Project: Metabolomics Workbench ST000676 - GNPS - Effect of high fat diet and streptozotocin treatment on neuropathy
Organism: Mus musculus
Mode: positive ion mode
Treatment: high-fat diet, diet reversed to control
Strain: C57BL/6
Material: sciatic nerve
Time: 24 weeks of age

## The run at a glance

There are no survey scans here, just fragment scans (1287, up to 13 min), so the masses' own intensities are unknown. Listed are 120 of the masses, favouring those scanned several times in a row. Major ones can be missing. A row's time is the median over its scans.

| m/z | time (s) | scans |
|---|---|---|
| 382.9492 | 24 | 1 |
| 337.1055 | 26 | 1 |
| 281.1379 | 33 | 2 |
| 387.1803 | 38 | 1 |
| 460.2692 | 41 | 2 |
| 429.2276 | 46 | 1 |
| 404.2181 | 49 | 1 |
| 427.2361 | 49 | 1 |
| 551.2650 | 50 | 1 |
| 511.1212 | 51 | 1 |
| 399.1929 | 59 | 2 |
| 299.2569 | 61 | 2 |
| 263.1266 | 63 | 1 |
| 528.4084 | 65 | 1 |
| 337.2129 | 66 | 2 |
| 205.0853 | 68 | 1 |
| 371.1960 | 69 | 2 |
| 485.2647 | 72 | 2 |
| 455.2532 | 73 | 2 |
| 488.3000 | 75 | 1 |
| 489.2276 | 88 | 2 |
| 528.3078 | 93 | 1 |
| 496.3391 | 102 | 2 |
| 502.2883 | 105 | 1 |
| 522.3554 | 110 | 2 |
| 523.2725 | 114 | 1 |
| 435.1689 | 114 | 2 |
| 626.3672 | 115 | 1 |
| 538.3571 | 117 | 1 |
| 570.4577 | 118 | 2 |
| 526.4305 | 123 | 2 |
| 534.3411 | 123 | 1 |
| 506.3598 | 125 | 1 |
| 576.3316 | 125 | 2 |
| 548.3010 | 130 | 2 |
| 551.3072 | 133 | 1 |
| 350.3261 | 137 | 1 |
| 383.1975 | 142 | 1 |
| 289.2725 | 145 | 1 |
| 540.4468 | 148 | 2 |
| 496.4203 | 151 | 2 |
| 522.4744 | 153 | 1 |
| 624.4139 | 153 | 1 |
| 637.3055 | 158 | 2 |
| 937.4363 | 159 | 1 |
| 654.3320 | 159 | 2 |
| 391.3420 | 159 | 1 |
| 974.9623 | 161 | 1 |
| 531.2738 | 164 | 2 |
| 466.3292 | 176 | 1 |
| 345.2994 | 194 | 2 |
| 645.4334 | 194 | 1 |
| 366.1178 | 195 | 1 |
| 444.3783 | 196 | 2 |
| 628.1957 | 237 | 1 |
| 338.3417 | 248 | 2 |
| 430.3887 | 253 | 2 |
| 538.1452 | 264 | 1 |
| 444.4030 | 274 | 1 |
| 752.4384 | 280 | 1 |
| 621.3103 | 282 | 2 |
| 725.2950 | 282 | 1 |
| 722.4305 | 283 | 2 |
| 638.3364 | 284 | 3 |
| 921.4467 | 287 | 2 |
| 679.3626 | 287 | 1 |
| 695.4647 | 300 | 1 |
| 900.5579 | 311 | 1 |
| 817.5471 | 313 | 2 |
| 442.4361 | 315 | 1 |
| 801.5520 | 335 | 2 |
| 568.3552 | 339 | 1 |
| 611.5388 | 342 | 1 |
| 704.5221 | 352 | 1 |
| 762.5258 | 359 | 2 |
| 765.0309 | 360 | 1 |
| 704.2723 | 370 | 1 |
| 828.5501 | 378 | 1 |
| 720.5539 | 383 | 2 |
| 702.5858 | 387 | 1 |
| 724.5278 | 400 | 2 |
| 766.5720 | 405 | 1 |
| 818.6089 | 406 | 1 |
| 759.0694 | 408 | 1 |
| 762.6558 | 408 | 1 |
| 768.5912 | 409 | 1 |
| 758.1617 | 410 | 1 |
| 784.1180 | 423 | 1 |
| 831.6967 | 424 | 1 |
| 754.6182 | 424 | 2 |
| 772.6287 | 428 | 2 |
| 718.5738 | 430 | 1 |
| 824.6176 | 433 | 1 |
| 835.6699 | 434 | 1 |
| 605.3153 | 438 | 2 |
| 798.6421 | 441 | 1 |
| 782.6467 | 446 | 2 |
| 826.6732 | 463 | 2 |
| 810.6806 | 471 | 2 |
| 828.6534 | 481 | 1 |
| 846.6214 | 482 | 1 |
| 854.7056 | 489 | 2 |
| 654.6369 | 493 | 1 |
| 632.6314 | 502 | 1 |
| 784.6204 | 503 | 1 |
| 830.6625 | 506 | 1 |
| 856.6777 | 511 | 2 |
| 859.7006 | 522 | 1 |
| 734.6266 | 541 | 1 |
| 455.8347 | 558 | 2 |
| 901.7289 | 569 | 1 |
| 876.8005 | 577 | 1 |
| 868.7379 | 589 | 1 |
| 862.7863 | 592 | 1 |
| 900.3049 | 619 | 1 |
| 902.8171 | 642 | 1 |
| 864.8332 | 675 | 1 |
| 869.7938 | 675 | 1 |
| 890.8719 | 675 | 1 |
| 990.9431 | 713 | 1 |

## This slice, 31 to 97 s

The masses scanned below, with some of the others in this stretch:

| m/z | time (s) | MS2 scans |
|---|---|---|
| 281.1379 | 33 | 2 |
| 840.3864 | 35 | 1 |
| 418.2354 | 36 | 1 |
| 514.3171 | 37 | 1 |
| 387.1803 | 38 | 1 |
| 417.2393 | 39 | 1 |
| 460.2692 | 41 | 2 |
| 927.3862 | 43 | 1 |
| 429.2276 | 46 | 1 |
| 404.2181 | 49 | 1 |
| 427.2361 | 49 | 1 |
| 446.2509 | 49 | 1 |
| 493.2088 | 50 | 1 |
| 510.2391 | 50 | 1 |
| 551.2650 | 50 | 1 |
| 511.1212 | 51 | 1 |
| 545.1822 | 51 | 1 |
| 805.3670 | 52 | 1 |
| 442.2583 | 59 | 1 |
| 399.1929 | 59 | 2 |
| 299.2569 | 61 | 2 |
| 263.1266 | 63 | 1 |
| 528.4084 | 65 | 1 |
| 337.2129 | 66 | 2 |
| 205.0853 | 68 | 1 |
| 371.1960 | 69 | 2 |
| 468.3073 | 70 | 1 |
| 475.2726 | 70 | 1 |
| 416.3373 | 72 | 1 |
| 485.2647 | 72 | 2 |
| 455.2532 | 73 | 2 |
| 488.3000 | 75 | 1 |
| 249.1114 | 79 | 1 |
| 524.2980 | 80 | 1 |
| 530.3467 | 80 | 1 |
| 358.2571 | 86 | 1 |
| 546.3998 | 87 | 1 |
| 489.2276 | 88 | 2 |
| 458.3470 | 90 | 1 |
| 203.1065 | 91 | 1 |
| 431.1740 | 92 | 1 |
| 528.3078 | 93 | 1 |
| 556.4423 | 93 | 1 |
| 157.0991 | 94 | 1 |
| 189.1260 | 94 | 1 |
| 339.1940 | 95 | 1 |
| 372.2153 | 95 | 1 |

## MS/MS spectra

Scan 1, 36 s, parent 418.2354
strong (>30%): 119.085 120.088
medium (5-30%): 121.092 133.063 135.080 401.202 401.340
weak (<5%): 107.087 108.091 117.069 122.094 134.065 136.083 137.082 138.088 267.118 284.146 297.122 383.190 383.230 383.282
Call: Fragments with one fitting formula: 135.080 C9H11O+, 119.085 C9H11+.

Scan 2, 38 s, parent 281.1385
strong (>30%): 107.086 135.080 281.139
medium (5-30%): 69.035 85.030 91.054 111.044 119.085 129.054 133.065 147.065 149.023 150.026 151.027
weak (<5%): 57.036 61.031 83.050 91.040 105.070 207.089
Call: Composition C15H21O5+; not identified further.
Peak assignments: m/z 281.139 precursor; m/z 149.023 C8H5O3+; m/z 147.065 C6H11O4+; m/z 135.080 C9H11O+; m/z 133.065 C9H9O+; m/z 129.054 C6H9O3+; m/z 119.085 C9H11+; m/z 111.044 C6H7O2+; m/z 107.086 C8H11+; m/z 105.070 C8H9+; m/z 91.054 C7H7+; m/z 83.050 C5H7O+

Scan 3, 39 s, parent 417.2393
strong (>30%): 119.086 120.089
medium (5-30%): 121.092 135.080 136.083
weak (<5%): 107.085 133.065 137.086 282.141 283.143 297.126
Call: Fragments with one fitting formula: 119.086 C9H11+. Tentative formulas, best first: C23H33N2O5+, score 0.12.

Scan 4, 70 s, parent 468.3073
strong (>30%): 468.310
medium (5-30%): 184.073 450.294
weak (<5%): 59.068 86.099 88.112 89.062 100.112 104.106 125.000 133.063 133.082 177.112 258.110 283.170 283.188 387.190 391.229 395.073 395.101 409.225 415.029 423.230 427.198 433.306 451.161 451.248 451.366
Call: Fragments are those of a lysophosphatidylcholine. Mass fits LPC 14:0, C22H46NO7P, as [M+H]+.
Peak assignments: m/z 468.310 precursor; m/z 450.294 C22H45NO6P+; m/z 258.110 C8H21NO6P+; m/z 184.073 C5H15NO4P+; m/z 177.112 C8H17O4+; m/z 125.000 C2H6O4P+; m/z 104.106 C5H14NO+; m/z 100.112 C6H14N+; m/z 88.112 C5H14N+

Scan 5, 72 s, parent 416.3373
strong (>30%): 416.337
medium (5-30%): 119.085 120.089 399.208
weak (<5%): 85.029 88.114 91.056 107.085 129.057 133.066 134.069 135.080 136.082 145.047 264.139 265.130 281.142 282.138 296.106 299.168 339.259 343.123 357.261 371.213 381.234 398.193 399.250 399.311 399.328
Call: Composition C23H46NO5+; not identified further.
Peak assignments: m/z 416.337 precursor; m/z 399.311 C23H43O5+; m/z 135.080 C9H11O+; m/z 119.085 C9H11+; m/z 107.085 C8H11+; m/z 85.029 C4H5O2+

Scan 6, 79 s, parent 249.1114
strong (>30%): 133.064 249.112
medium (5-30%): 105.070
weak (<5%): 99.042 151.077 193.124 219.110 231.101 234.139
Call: Composition C14H17O4+; not identified further.
Peak assignments: m/z 249.112 precursor; m/z 133.064 C9H9O+; m/z 105.070 C8H9+

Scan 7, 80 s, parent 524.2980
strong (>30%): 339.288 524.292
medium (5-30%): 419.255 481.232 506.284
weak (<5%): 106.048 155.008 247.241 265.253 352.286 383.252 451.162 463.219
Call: Level 3: C24H46NO9P | [M+H]+ | LPS 18:1 or isomer.
Peak assignments: m/z 524.292 precursor; m/z 506.284 C24H45NO8P+; m/z 419.255 C21H40O6P+; m/z 352.286 C21H38NO3+; m/z 339.288 C21H39O3+; m/z 265.253 C18H33O+; m/z 106.048 C3H8NO3+

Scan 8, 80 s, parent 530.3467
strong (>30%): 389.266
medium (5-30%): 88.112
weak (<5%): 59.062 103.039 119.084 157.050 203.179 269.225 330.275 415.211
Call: Fragments with one fitting formula: 88.112 C5H14N+. Tentative formulas, best first: C31H48NO6+, score 0.49.

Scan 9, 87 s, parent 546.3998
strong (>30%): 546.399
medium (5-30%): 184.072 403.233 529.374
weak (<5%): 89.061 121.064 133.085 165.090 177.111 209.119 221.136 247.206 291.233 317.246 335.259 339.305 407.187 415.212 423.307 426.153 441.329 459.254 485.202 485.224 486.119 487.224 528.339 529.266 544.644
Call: Likely formula C29H52O8 ([M+NH4]+, ion C29H56NO8+). Class: Benzene and substituted derivatives.
Peak assignments: m/z 546.399 precursor; m/z 529.374 C29H53O8+; m/z 403.233 C20H35O8+; m/z 247.206 C17H27O+; m/z 165.090 C10H13O2+
Possible structures for C29H52O8 [M+NH4]+ (probability): CCCCCCC(C)(C)c1ccc(OCCOCCOCCOCCOCCOCCOCCO)cc1: 0.31; CCCCCCCCCc1ccc(OCCOCCOCCOCCOCCOCCOCCO)cc1: 0.15; CCC(C)CCC(CC)c1ccc(OCCOCCOCCOCCOCCOCCOCCO)cc1: 0.05; CC(C)CCCCCCc1ccc(OCCOCCOCCOCCOCCOCCOCCO)cc1: 0.04; other: 0.45

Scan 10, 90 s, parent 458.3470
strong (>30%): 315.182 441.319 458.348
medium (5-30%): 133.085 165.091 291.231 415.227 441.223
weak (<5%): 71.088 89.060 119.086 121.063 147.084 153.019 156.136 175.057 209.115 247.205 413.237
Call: Best ion formula, uncertain: C25H48NO6+. A better scan would help confirm this.
Peak assignments: m/z 458.348 precursor; m/z 441.319 C25H45O6+; m/z 247.205 C17H27O+; m/z 165.091 C10H13O2+; m/z 119.086 C9H11+
Possible structures for C25H44O6 [M+NH4]+ (probability): CCCCCCCCCc1ccc(OCCOCCOCCOCCOCCO)cc1: 0.12; CCCCCCC(C)(C)c1ccc(OCCOCCOCCOCCOCCO)cc1: 0.04; other: 0.84

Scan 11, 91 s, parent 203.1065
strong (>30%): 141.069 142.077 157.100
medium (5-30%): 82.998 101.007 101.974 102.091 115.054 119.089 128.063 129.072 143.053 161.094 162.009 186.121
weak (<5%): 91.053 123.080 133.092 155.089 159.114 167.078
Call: Composition C13H15O2+; not identified further.
Peak assignments: m/z 157.100 C12H13+; m/z 142.077 C11H10+•; m/z 141.069 C11H9+; m/z 115.054 C9H7+

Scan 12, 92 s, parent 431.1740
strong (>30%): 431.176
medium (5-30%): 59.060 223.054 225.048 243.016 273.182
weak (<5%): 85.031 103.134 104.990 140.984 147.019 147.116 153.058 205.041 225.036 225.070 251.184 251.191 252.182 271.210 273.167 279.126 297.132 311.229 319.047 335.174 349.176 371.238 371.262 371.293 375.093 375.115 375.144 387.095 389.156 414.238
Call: Fragments with one fitting formula: 147.116 C11H15+, 59.060 C2H7N2+.

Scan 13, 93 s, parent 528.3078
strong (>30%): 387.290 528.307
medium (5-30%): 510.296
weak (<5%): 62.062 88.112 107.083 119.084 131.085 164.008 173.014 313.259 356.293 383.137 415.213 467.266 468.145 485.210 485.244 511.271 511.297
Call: [M+H]+ of LPE 22:5, C27H46NO7P (rule-based lipid annotation).
Peak assignments: m/z 528.307 precursor; m/z 510.296 C27H45NO6P+; m/z 387.290 C25H39O3+; m/z 356.293 C24H38NO+

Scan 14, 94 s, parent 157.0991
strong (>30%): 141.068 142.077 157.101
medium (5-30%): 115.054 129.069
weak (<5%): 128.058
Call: Fragments with one fitting formula: 129.069 C10H9+.

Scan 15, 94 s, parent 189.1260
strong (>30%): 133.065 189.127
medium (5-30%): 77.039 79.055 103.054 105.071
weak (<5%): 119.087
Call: Composition C13H17O+; not identified further.
Peak assignments: m/z 189.127 precursor; m/z 133.065 C9H9O+; m/z 103.054 C8H7+; m/z 79.055 C6H7+; m/z 77.039 C6H5+
Possible structures for C13H16O [M+H]+ (probability): 1-(4-ethylphenyl)-3-methylbut-2-en-1-one, CCc1ccc(C(=O)C=C(C)C)cc1: 0.12; other: 0.88

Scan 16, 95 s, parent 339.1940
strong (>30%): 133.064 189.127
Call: Composition C22H27O3+; not identified further.
Peak assignments: m/z 189.127 C13H17O+; m/z 133.064 C9H9O+

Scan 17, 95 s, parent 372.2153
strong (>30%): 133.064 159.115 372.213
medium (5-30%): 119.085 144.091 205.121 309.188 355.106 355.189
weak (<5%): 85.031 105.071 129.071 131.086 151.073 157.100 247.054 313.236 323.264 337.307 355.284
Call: Likely formula C22H26O4 ([M+NH4]+, ion C22H30NO4+).
Peak assignments: m/z 372.213 precursor; m/z 355.189 C22H27O4+; m/z 205.121 C13H17O2+; m/z 159.115 C12H15+; m/z 157.100 C12H13+; m/z 133.064 C9H9O+; m/z 119.085 C9H11+

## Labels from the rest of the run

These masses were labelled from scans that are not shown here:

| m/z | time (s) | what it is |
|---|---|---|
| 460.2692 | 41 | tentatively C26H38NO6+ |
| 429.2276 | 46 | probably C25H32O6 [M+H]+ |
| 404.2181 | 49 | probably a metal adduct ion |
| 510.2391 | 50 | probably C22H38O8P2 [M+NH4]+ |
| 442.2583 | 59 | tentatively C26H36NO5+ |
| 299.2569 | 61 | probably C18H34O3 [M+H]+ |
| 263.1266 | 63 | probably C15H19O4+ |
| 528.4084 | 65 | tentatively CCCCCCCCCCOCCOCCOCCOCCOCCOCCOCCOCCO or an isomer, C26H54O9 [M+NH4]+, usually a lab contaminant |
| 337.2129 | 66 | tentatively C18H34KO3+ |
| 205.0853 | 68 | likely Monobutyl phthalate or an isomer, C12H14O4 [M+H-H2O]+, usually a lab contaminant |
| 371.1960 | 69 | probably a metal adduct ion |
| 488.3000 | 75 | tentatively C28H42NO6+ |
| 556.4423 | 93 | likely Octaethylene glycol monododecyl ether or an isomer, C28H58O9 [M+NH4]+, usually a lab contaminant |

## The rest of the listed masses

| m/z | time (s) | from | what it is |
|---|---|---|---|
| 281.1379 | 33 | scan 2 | C15H21O5+ |
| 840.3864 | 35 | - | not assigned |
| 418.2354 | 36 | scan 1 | not assigned |
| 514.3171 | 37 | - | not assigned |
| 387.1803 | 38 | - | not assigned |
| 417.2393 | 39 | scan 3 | not assigned |
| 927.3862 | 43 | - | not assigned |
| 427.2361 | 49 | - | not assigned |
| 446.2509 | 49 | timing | probably [M+NH4]+ of the molecule that gives 429.2276 (C25H32O6) |
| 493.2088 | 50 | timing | probably [M+H]+ of the molecule that gives 510.2391 (C22H38O8P2) |
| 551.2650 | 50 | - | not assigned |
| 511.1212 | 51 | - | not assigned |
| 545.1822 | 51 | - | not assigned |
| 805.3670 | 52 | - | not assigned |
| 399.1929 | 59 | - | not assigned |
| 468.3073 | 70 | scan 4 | LPC 14:0, C22H46NO7P [M+H]+ |
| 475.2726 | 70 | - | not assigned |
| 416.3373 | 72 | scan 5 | C23H46NO5+ |
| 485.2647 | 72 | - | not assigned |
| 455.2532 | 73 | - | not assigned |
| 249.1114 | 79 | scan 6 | C14H17O4+ |
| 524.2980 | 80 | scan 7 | tentatively LPS 18:1 or an isomer, C24H46NO9P [M+H]+ |
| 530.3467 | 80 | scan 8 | not assigned |
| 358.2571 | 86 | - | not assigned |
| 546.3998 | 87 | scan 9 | probably C29H52O8 [M+NH4]+ |
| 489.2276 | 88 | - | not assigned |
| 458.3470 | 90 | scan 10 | tentatively C25H48NO6+ |
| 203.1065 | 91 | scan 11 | C13H15O2+ |
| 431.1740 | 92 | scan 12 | not assigned |
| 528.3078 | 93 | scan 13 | LPE 22:5, C27H46NO7P [M+H]+ |
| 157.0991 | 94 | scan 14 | not assigned |
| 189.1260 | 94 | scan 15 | C13H17O+ |
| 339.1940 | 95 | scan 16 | C22H27O3+ |
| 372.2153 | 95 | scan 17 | probably C22H26O4 [M+NH4]+ |

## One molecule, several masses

- At 46 s, 2 masses probably come from one molecule, C25H32O6: 429.2276 [M+H]+ and 446.2509 [M+NH4]+.
- At 50 s, 2 masses probably come from one molecule, C22H38O8P2: 510.2391 [M+NH4]+ and 493.2088 [M+H]+.